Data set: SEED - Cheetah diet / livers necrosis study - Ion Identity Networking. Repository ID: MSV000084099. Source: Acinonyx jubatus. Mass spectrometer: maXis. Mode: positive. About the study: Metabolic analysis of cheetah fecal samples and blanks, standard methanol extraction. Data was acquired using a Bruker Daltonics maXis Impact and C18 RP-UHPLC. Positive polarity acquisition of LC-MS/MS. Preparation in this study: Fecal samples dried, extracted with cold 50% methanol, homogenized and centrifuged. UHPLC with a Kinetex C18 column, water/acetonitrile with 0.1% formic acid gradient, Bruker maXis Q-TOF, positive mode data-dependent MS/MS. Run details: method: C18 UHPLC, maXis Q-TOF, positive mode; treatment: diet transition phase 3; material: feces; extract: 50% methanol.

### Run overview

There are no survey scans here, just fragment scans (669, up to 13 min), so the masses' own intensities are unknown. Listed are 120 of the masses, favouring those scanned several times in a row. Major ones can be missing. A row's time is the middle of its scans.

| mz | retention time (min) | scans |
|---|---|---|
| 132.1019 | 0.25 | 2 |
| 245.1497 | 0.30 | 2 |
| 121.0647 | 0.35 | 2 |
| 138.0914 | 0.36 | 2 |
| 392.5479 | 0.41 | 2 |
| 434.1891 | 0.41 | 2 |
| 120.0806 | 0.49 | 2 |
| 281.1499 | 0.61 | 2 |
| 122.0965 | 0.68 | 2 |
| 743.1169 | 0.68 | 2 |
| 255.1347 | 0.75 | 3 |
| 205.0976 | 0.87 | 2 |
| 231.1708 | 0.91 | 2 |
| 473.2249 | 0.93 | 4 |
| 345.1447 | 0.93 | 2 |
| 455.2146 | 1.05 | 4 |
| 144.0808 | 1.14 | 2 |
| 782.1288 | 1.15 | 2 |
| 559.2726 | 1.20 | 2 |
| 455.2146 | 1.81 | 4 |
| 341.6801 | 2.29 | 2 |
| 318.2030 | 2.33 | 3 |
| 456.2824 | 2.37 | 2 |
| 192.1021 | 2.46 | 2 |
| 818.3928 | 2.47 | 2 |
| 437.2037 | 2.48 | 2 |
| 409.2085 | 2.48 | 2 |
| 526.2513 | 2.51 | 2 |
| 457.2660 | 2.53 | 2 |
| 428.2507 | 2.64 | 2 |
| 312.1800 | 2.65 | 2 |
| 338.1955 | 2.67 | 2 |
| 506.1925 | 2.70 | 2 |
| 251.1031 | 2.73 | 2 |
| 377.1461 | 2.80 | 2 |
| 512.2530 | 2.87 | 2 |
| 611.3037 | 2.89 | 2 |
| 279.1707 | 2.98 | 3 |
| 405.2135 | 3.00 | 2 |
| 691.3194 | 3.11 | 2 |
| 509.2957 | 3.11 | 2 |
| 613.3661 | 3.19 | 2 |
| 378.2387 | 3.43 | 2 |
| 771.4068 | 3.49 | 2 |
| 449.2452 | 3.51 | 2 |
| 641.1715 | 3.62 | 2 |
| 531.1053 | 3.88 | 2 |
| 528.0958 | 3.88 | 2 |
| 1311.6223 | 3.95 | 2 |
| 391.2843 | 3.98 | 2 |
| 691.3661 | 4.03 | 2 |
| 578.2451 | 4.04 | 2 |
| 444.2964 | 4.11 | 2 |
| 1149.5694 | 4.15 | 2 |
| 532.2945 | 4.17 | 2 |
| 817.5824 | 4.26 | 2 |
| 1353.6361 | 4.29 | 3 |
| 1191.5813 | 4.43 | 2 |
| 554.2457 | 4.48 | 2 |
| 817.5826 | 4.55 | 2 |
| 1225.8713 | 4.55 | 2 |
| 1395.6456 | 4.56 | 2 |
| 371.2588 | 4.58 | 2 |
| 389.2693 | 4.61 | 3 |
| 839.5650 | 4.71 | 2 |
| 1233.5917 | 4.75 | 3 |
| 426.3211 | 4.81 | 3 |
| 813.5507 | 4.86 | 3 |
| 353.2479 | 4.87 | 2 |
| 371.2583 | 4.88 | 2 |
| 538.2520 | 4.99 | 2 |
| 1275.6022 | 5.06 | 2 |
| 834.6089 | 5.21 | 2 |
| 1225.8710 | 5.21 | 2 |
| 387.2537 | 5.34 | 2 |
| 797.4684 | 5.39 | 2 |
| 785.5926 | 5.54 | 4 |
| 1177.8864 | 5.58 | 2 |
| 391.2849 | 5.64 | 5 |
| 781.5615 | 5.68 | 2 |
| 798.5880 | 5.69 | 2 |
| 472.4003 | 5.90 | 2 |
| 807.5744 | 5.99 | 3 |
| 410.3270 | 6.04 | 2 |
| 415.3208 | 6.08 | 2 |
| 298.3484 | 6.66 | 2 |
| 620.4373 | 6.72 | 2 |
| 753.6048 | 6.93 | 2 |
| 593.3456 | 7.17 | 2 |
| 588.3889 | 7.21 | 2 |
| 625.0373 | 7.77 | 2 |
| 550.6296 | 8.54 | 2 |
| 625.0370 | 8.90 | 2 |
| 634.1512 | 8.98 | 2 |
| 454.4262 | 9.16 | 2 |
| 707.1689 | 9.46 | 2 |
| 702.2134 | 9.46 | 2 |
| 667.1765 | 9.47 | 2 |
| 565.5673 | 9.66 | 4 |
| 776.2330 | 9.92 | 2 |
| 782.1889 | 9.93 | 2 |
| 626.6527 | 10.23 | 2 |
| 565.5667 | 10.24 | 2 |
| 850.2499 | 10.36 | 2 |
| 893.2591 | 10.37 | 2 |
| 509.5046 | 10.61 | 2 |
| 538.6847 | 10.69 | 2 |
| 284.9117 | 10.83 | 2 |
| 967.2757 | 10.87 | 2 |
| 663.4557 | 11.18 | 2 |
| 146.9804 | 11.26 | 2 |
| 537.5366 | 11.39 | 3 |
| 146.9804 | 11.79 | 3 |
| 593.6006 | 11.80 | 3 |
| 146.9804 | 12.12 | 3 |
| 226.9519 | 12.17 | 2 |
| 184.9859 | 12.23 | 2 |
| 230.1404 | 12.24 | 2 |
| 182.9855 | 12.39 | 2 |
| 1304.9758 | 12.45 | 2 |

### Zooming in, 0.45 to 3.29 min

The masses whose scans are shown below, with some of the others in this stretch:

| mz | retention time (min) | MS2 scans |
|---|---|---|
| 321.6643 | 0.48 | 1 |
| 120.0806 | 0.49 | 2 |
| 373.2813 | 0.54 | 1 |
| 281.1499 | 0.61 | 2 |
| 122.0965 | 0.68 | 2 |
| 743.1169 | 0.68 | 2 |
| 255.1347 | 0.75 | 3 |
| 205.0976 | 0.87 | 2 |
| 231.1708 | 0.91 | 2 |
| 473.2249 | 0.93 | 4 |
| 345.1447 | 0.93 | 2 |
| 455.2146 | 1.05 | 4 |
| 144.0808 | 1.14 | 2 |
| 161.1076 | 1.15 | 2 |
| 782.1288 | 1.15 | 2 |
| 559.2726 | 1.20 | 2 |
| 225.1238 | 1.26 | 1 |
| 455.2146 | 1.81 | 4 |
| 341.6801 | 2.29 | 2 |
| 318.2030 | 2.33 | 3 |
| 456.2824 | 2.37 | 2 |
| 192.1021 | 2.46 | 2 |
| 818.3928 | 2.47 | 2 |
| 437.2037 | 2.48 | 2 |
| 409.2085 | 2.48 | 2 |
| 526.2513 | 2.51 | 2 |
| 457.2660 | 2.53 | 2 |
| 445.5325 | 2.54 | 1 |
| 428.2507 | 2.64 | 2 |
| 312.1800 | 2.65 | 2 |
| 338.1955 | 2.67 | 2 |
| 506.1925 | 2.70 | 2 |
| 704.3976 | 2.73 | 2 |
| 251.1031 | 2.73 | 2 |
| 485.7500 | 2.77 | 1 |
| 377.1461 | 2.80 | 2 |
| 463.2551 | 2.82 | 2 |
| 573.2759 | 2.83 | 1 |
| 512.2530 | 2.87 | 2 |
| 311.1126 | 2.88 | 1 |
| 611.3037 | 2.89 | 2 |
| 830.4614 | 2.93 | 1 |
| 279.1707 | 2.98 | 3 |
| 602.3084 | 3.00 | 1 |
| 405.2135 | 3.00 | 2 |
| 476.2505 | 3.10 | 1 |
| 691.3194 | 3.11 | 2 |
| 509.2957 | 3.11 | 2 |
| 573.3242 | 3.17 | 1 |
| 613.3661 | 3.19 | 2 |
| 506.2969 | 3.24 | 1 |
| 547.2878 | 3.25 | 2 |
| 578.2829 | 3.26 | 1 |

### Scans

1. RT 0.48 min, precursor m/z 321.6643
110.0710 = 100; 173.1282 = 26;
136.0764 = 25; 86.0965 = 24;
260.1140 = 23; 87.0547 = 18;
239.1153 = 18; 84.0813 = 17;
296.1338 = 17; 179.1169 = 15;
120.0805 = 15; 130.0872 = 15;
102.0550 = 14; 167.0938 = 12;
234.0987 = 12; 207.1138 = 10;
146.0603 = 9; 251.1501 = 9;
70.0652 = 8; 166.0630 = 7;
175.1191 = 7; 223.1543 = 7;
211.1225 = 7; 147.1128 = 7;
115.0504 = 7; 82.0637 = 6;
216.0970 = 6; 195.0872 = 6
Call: Small ions: 120.0805 C8H10N+, 115.0504 C4H7N2O2+, 110.0710 C5H8N3+, 102.0550 C4H8NO2+, 87.0547 C3H7N2O+, 86.0965 C5H12N+, 84.0813 C5H10N+, 70.0652 C4H8N+.

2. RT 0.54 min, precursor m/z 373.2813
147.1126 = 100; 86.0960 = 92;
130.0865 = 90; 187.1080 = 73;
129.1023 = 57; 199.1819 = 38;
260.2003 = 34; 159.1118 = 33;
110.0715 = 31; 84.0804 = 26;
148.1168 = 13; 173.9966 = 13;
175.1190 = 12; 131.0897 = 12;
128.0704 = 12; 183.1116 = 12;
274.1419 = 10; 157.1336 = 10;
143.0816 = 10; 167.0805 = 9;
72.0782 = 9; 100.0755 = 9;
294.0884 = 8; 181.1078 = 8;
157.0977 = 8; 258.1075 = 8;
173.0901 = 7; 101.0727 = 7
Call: [M+H]+ of C18H36N4O4; probably isoleucylisoleucyllysine, CCC(C)C(N)C(=O)NC(C(=O)NC(CCCCN)C(=O)O)C(C)CC or a near isomer.
Peak formulas, by exact mass: 84.0804 = C5H10N+ | 86.0960 = C5H12N+ | 100.0755 = C5H10NO+ | 110.0715 = C5H8N3+ | 128.0704 = C6H10NO2+ | 129.1023 = C6H13N2O+ | 130.0865 = C6H12NO2+ | 143.0816 = C6H11N2O2+ | 147.1126 = C6H15N2O2+ | 157.0977 = C7H13N2O2+ | 157.1336 = C8H17N2O+ | 175.1190 = C6H15N4O2+ | 181.1078 = C8H13N4O+ | 187.1080 = C8H15N2O3+ | 260.2003 = C17H26NO+

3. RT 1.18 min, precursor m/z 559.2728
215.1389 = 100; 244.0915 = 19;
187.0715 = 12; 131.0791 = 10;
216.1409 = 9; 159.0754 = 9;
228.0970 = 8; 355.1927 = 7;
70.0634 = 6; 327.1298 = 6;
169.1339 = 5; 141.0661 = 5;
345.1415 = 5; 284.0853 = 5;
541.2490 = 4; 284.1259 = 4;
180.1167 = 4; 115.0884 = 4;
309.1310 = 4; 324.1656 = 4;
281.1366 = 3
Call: Likely formula C23H38N6O10 ([M+H]+, ion C23H39N6O10+). Likely class: Polypeptides.
Peak formulas, by exact mass: 141.0661 = C6H9N2O2+ | 169.1339 = C9H17N2O+ | 187.0715 = C7H11N2O4+ | 215.1389 = C10H19N2O3+ | 244.0915 = C7H12N6O4+• | 345.1415 = C13H21N4O7+ | 355.1927 = C11H27N6O7+

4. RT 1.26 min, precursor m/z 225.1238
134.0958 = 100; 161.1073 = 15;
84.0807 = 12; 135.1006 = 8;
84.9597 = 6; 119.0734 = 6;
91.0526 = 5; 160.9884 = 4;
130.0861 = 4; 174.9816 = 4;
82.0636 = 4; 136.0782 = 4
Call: Tentative composition C11H17N2O3+.
Peak formulas, by exact mass: 84.0807 = C5H10N+ | 130.0861 = C6H12NO2+ | 134.0958 = C9H12N+ | 161.1073 = C10H13N2+

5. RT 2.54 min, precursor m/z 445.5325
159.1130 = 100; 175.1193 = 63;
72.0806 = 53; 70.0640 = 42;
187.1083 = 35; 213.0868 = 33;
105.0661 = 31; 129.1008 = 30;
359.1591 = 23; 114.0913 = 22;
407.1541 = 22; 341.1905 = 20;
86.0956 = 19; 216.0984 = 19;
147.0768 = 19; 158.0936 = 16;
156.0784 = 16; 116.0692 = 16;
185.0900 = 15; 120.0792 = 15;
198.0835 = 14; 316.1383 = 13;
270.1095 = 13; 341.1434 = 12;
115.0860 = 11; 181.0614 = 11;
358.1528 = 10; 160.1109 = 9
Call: Small ions: 159.1130 C7H15N2O2+, 147.0768 C5H11N2O3+, 114.0913 C6H12NO+, 105.0661 C3H9N2O2+, 72.0806 C4H10N+.

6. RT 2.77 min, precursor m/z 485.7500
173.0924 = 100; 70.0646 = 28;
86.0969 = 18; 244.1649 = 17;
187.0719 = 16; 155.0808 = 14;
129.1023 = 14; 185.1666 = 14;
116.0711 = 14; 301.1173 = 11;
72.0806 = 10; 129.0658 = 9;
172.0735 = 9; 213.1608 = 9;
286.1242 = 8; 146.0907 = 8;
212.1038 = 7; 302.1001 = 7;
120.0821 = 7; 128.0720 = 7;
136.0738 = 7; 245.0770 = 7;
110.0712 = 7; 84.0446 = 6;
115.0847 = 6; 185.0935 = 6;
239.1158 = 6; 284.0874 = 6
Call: Small ions: 173.0924 C7H13N2O3+, 129.1023 C6H13N2O+, 129.0658 C5H9N2O2+, 116.0711 C5H10NO2+, 110.0712 C5H8N3+, 86.0969 C5H12N+, 84.0446 C4H6NO+, 72.0806 C4H10N+, 70.0646 C4H8N+.

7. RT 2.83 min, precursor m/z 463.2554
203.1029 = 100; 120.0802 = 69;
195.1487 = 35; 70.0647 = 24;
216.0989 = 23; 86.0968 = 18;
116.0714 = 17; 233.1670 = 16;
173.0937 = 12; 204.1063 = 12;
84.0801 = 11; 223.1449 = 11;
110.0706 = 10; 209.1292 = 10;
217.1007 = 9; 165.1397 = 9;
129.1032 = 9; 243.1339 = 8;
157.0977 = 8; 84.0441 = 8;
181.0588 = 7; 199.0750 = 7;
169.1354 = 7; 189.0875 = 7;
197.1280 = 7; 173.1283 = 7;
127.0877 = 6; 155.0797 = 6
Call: Likely formula C23H34N4O6 ([M+H]+, ion C23H35N4O6+).
Structure candidates for C23H34N4O6 [M+H]+, most likely first: CCC(C)C(NC(=O)C(N)Cc1ccccc1)C(=O)N1CCCC1C(=O)NC(CO)C(=O)O (in silico) 7% | CC(C)CC(NC(=O)C(N)Cc1ccccc1)C(=O)N1CCCC1C(=O)NC(CO)C(=O)O (in silico) 3% | other 90%
Peak formulas, by exact mass: 70.0647 = C4H8N+ | 84.0441 = C4H6NO+ | 84.0801 = C5H10N+ | 86.0968 = C5H12N+ | 110.0706 = C5H8N3+ | 116.0714 = C5H10NO2+ | 120.0802 = C8H10N+ | 127.0877 = C6H11N2O+ | 129.1032 = C6H13N2O+ | 157.0977 = C7H13N2O2+ | 173.1283 = C8H17N2O2+ | 189.0875 = C7H13N2O4+ | 195.1487 = C11H19N2O+ | 197.1280 = C10H17N2O2+ | 199.0750 = C13H11O2+ | 203.1029 = C8H15N2O4+ | 209.1292 = C11H17N2O2+ | 216.0989 = C8H14N3O4+ | 223.1449 = C12H19N2O2+ | 243.1339 = C11H19N2O4+

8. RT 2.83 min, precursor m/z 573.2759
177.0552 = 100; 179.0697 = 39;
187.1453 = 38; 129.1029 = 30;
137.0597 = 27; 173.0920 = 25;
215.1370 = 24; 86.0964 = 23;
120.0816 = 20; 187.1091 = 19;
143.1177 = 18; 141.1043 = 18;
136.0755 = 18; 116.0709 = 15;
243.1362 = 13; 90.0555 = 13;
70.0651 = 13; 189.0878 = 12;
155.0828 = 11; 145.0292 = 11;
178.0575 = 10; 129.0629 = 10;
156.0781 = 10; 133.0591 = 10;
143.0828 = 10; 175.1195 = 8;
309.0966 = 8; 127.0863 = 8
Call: Small ions: 173.0920 C7H13N2O3+, 143.1177 C7H15N2O+, 136.0755 C8H10NO+, 129.1029 C6H13N2O+, 127.0863 C6H11N2O+, 116.0709 C5H10NO2+, 90.0555 C3H8NO2+, 86.0964 C5H12N+, 70.0651 C4H8N+.

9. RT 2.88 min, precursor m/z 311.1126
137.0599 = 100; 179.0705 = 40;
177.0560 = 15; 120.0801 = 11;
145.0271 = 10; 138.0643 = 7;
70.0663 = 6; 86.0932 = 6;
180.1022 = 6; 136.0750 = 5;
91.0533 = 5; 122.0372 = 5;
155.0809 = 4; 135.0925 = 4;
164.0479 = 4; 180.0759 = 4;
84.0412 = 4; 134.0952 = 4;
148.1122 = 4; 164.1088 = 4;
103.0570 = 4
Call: Mass differences fit C5H8O4 to 179.0705. Small ions: 137.0599 C8H9O2+.

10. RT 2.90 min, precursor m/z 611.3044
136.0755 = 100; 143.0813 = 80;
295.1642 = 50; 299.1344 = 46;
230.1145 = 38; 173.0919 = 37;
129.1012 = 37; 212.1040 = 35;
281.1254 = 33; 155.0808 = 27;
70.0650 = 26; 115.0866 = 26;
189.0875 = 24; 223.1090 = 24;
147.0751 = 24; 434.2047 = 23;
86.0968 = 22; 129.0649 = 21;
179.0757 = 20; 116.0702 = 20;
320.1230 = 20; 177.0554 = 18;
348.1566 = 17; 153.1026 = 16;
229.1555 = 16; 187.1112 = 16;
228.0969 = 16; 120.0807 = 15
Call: The ion is C27H43N6O10+.
Peak formulas, by exact mass: 70.0650 = C4H8N+ | 86.0968 = C5H12N+ | 115.0866 = C5H11N2O+ | 116.0702 = C5H10NO2+ | 120.0807 = C8H10N+ | 136.0755 = C8H10NO+ | 143.0813 = C6H11N2O2+ | 153.1026 = C8H13N2O+ | 155.0808 = C7H11N2O2+ | 173.0919 = C7H13N2O3+ | 177.0554 = C10H9O3+ | 187.1112 = C13H15O+ | 212.1040 = C9H14N3O3+ | 228.0969 = C7H12N6O3+• | 229.1555 = C11H21N2O3+ | 230.1145 = C9H16N3O4+ | 281.1254 = C12H17N4O4+ | 295.1642 = C13H21N5O3+• | 320.1230 = C13H16N6O4+• | 348.1566 = C17H22N3O5+ | 434.2047 = C20H28N5O6+

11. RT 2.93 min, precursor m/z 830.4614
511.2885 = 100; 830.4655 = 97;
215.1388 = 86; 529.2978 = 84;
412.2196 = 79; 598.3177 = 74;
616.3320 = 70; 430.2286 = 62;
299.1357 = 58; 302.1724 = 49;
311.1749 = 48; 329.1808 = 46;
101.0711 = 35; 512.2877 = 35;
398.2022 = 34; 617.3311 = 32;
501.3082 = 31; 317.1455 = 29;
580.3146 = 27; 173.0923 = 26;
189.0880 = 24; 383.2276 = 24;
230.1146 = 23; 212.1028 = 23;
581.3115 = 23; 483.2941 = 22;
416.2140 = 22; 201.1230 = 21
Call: Small ions: 173.0923 C7H13N2O3+, 101.0711 C4H9N2O+.

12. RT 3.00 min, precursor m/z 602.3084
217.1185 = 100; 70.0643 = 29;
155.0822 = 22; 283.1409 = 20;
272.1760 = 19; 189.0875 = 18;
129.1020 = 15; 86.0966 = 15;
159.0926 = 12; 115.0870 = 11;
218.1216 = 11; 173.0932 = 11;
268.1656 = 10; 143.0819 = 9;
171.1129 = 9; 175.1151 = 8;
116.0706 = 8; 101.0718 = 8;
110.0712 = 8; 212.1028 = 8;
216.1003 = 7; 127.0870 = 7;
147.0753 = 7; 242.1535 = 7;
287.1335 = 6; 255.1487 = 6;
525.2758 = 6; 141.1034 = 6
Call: Small ions: 171.1129 C8H15N2O2+, 155.0822 C7H11N2O2+, 143.0819 C6H11N2O2+, 129.1020 C6H13N2O+, 127.0870 C6H11N2O+, 116.0706 C5H10NO2+, 115.0870 C5H11N2O+, 110.0712 C5H8N3+, 86.0966 C5H12N+.

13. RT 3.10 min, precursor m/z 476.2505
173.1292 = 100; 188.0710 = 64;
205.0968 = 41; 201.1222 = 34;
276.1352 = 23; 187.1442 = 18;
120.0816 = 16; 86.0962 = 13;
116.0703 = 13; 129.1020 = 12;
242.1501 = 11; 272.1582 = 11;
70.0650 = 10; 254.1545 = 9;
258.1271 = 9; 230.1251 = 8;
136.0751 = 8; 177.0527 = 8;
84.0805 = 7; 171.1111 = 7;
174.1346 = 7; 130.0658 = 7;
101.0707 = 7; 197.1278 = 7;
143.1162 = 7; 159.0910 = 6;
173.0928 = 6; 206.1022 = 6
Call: Likely formula C23H33N5O6 ([M+H]+, ion C23H34N5O6+).
Structure candidates for C23H33N5O6 [M+H]+, most likely first: CC(C)CC(NC(=O)C(N)CO)C(=O)NC(C)C(=O)NC(Cc1c[nH]c2ccccc12)C(=O)O (in silico) 8% | CCC(C)C(NC(=O)C(N)CO)C(=O)NC(C)C(=O)NC(Cc1c[nH]c2ccccc12)C(=O)O (in silico) 3% | other 89%
Peak formulas, by exact mass: 70.0650 = C4H8N+ | 84.0805 = C5H10N+ | 86.0962 = C5H12N+ | 101.0707 = C4H9N2O+ | 116.0703 = C5H10NO2+ | 120.0816 = C8H10N+ | 129.1020 = C6H13N2O+ | 130.0658 = C9H8N+ | 136.0751 = C8H10NO+ | 159.0910 = C10H11N2+ | 173.0928 = C7H13N2O3+ | 173.1292 = C8H17N2O2+ | 187.1442 = C9H19N2O2+ | 188.0710 = C11H10NO2+ | 197.1278 = C10H17N2O2+ | 205.0968 = C11H13N2O2+ | 230.1251 = C8H16N5O3+ | 242.1501 = C11H20N3O3+ | 254.1545 = C17H20NO+ | 258.1271 = C19H16N+ | 276.1352 = C14H18N3O3+

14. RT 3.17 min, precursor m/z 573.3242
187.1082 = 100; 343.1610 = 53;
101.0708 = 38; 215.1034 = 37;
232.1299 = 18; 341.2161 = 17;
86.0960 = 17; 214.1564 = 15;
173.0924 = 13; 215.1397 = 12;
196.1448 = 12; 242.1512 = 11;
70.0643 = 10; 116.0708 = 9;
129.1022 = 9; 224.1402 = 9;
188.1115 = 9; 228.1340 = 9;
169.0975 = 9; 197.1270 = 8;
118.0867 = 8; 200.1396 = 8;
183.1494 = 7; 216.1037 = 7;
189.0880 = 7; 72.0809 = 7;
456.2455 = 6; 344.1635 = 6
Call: Likely formula C25H44N6O9 ([M+H]+, ion C25H45N6O9+).
Structure candidates for C25H44N6O9 [M+H]+, most likely first: CC(C)CC(NC(=O)C(CCC(N)=O)NC(=O)C(NC(=O)C(N)CC(=O)O)C(C)C)C(=O)NC(C(=O)O)C(C)C (in silico) 7% | CCC(C)C(NC(=O)C(CCC(N)=O)NC(=O)C(NC(=O)C(N)CC(=O)O)C(C)C)C(=O)NC(C(=O)O)C(C)C (in silico) 4% | other 89%
Peak formulas, by exact mass: 70.0643 = C4H8N+ | 72.0809 = C4H10N+ | 86.0960 = C5H12N+ | 101.0708 = C4H9N2O+ | 116.0708 = C5H10NO2+ | 118.0867 = C5H12NO2+ | 129.1022 = C6H13N2O+ | 169.0975 = C8H13N2O2+ | 173.0924 = C7H13N2O3+ | 183.1494 = C10H19N2O+ | 187.1082 = C8H15N2O3+ | 196.1448 = C10H18N3O+ | 200.1396 = C9H18N3O2+ | 215.1397 = C10H19N2O3+ | 224.1402 = C11H18N3O2+ | 228.1340 = C10H18N3O3+ | 232.1299 = C9H18N3O4+ | 343.1610 = C14H23N4O6+ | 456.2455 = C20H34N5O7+

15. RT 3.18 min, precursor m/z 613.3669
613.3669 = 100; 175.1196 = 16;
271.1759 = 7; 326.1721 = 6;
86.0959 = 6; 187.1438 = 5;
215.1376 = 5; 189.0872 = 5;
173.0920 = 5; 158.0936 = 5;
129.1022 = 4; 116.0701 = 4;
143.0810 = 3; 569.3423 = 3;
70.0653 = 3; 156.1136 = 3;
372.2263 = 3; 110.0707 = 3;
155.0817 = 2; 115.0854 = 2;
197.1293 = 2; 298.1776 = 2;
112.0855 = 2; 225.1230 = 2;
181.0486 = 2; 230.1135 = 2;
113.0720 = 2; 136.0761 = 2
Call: Likely formula C27H48N8O8 ([M+H]+, ion C27H49N8O8+). Likely class: Polypeptides.
Peak formulas, by exact mass: 70.0653 = C4H8N+ | 86.0959 = C5H12N+ | 110.0707 = C5H8N3+ | 116.0701 = C5H10NO2+ | 129.1022 = C6H13N2O+ | 136.0761 = C8H10NO+ | 143.0810 = C6H11N2O2+ | 155.0817 = C7H11N2O2+ | 156.1136 = C7H14N3O+ | 173.0920 = C7H13N2O3+ | 175.1196 = C6H15N4O2+ | 181.0486 = C7H7N3O3+• | 187.1438 = C9H19N2O2+ | 189.0872 = C7H13N2O4+ | 197.1293 = C10H17N2O2+ | 225.1230 = C11H17N2O3+ | 230.1135 = C9H16N3O4+ | 271.1759 = C12H23N4O3+ | 298.1776 = C15H20N7+ | 613.3669 = precursor

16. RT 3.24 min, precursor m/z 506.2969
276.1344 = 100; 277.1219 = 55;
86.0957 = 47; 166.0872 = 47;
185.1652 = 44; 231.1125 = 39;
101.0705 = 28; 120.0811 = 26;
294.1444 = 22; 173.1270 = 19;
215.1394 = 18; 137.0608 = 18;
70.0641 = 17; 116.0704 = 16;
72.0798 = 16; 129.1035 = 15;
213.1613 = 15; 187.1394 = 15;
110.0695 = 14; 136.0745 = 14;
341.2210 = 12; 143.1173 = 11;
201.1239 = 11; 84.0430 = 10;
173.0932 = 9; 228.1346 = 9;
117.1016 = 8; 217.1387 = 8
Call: Likely formula C25H39N5O6 ([M+H]+, ion C25H40N5O6+). Likely class: Polypeptides.
Structure candidates for C25H39N5O6 [M+H]+, most likely first: CCC(C)C(N)C(=O)NC(C(=O)NC(CCC(N)=O)C(=O)NC(Cc1ccccc1)C(=O)O)C(C)C (in silico) 8% | CC(C)CC(N)C(=O)NC(C(=O)NC(CCC(N)=O)C(=O)NC(Cc1ccccc1)C(=O)O)C(C)C (in silico) 6% | other 86%
Peak formulas, by exact mass: 86.0957 = C5H12N+ | 101.0705 = C4H9N2O+ | 116.0704 = C5H10NO2+ | 117.1016 = C5H13N2O+ | 120.0811 = C8H10N+ | 136.0745 = C6H8N4+• | 137.0608 = C8H9O2+ | 143.1173 = C7H15N2O+ | 166.0872 = C9H12NO2+ | 185.1652 = C10H21N2O+ | 201.1239 = C9H17N2O3+ | 215.1394 = C10H19N2O3+ | 228.1346 = C10H18N3O3+ | 231.1125 = C13H15N2O2+ | 276.1344 = C14H18N3O3+ | 277.1219 = C19H17O2+ | 294.1444 = C14H20N3O4+

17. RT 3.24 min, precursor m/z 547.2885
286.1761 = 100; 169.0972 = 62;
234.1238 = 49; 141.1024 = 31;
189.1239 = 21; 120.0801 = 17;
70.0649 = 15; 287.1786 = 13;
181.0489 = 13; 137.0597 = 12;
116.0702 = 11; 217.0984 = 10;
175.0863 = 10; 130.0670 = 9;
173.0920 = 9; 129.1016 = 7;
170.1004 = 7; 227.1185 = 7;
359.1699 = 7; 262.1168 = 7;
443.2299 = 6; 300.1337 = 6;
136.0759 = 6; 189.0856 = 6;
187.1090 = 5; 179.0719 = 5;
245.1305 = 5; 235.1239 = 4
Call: Likely formula C26H38N6O7 ([M+H]+, ion C26H39N6O7+). Likely class: Polypeptides.
Structure candidates for C26H38N6O7 [M+H]+, most likely first: CC(NC(=O)C1CCCN1C(=O)C(Cc1ccccc1)NC(=O)C(N)CC(N)=O)C(=O)NC(C(=O)O)C(C)C (in silico) 23% | other 77%
Peak formulas, by exact mass: 70.0649 = C4H8N+ | 116.0702 = C5H10NO2+ | 120.0801 = C8H10N+ | 129.1016 = C6H13N2O+ | 136.0759 = C8H10NO+ | 137.0597 = C8H9O2+ | 141.1024 = C7H13N2O+ | 169.0972 = C8H13N2O2+ | 173.0920 = C7H13N2O3+ | 175.0863 = C10H11N2O+ | 181.0489 = C9H9O4+ | 189.1239 = C8H17N2O3+ | 227.1185 = C14H15N2O+ | 234.1238 = C12H16N3O2+ | 235.1239 = C16H15N2+ | 286.1761 = C13H24N3O4+ | 300.1337 = C16H18N3O3+ | 443.2299 = C23H31N4O5+

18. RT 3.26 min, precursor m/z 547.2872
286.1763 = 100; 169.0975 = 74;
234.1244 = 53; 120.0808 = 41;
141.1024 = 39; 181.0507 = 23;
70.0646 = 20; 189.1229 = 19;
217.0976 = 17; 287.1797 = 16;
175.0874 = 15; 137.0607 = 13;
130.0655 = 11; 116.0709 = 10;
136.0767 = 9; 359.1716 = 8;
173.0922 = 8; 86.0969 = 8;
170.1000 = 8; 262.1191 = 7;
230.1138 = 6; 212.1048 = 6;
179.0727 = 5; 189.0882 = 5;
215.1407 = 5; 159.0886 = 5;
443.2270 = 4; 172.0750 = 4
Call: Likely formula C26H38N6O7 ([M+H]+, ion C26H39N6O7+).
Structure candidates for C26H38N6O7 [M+H]+, most likely first: CC(NC(=O)C1CCCN1C(=O)C(Cc1ccccc1)NC(=O)C(N)CC(N)=O)C(=O)NC(C(=O)O)C(C)C (in silico) 17% | other 83%
Peak formulas, by exact mass: 70.0646 = C4H8N+ | 86.0969 = C5H12N+ | 116.0709 = C5H10NO2+ | 120.0808 = C8H10N+ | 130.0655 = C9H8N+ | 136.0767 = C8H10NO+ | 137.0607 = C8H9O2+ | 141.1024 = C7H13N2O+ | 159.0886 = C5H11N4O2+ | 169.0975 = C8H13N2O2+ | 172.0750 = C11H10NO+ | 173.0922 = C7H13N2O3+ | 175.0874 = C10H11N2O+ | 189.0882 = C8H9N6+ | 189.1229 = C8H17N2O3+ | 217.0976 = C12H13N2O2+ | 230.1138 = C9H16N3O4+ | 234.1244 = C12H16N3O2+ | 262.1191 = C13H16N3O3+ | 286.1763 = C13H24N3O4+ | 359.1716 = C18H23N4O4+

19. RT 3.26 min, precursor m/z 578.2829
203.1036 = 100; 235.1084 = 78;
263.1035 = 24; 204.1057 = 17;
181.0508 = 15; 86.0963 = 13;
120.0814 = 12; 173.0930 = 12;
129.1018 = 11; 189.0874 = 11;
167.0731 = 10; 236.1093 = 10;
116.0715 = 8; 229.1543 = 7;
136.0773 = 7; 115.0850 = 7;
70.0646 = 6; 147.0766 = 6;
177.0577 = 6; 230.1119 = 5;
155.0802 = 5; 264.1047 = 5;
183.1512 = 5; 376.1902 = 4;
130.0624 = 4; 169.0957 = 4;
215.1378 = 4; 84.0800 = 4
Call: Likely formula C27H39N5O9 ([M+H]+, ion C27H40N5O9+).
Structure candidates for C27H39N5O9 [M+H]+, most likely first: CC(C)CC(NC(=O)C(Cc1ccccc1)NC(=O)C(N)CC(=O)O)C(=O)N1CCCC1C(=O)NC(CO)C(=O)O (in silico) 11% | CCC(C)C(NC(=O)C(Cc1ccccc1)NC(=O)C(N)CC(=O)O)C(=O)N1CCCC1C(=O)NC(CO)C(=O)O (in silico) 7% | other 82%
Peak formulas, by exact mass: 70.0646 = C4H8N+ | 86.0963 = C5H12N+ | 116.0715 = C5H10NO2+ | 120.0814 = C8H10N+ | 129.1018 = C6H13N2O+ | 147.0766 = C5H11N2O3+ | 167.0731 = C12H9N+• | 173.0930 = C7H13N2O3+ | 189.0874 = C7H13N2O4+ | 203.1036 = C8H15N2O4+ | 229.1543 = C11H21N2O3+ | 235.1084 = C12H15N2O3+ | 263.1035 = C13H15N2O4+ | 376.1902 = C24H26NO3+

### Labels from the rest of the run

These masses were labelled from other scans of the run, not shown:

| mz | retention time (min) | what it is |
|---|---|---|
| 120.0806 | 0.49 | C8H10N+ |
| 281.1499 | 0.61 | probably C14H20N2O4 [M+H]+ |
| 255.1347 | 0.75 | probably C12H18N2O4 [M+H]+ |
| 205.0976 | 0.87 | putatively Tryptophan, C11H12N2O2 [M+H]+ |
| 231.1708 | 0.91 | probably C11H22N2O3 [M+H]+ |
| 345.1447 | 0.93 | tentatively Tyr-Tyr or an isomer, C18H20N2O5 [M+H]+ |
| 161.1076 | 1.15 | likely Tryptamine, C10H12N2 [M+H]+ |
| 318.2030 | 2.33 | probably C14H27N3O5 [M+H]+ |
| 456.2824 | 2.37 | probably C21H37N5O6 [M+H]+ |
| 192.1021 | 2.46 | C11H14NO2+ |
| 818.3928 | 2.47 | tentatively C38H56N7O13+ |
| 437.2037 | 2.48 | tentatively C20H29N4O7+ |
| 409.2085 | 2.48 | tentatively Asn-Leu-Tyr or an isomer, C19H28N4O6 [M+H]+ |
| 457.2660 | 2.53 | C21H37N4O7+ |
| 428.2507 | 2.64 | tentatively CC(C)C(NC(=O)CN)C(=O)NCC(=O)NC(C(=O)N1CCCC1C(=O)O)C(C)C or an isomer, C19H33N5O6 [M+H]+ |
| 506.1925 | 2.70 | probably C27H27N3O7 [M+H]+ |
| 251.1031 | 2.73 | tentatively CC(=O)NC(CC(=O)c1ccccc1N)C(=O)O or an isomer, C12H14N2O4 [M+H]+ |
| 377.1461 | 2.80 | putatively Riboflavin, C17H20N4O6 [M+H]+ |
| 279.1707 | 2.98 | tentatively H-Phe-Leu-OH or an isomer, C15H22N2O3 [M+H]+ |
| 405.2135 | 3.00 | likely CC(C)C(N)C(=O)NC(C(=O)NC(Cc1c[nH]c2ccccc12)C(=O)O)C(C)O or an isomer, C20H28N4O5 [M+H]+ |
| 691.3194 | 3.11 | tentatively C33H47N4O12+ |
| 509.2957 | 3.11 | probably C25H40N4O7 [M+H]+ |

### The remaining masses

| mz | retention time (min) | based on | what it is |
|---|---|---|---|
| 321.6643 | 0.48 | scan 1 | not assigned |
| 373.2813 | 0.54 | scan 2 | likely isoleucylisoleucyllysine or an isomer, C18H36N4O4 [M+H]+ |
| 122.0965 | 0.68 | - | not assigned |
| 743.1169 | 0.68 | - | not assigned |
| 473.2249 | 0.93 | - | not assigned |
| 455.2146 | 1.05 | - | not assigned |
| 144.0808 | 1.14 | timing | probably [M+H-NH3]+ of the molecule that gives 161.1076 (likely Tryptamine) |
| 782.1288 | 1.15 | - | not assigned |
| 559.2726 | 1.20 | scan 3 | probably C23H38N6O10 [M+H]+ |
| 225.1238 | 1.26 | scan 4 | tentatively C11H17N2O3+ |
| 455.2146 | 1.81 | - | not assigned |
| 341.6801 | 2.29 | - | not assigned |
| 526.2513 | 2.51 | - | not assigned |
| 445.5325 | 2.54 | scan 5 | not assigned |
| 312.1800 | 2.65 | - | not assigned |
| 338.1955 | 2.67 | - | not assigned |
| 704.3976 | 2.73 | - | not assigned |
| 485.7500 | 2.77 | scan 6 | not assigned |
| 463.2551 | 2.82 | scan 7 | probably C23H34N4O6 [M+H]+ |
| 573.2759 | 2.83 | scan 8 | not assigned |
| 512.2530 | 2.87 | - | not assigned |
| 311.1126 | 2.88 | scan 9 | not assigned |
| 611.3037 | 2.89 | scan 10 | C27H43N6O10+ |
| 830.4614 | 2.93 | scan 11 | not assigned |
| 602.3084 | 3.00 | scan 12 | not assigned |
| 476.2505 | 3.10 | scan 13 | probably C23H33N5O6 [M+H]+ |
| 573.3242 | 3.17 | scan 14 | probably C25H44N6O9 [M+H]+ |
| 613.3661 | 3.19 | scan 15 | probably C27H48N8O8 [M+H]+ |
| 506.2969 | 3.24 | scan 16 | probably C25H39N5O6 [M+H]+ |
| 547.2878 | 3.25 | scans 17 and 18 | probably C26H38N6O7 [M+H]+ |
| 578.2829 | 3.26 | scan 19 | probably C27H39N5O9 [M+H]+ |

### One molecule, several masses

- At 1.15 min, 2 masses probably come from one molecule, likely Tryptamine (C10H12N2): 161.1076 [M+H]+ and 144.0808 [M+H-NH3]+.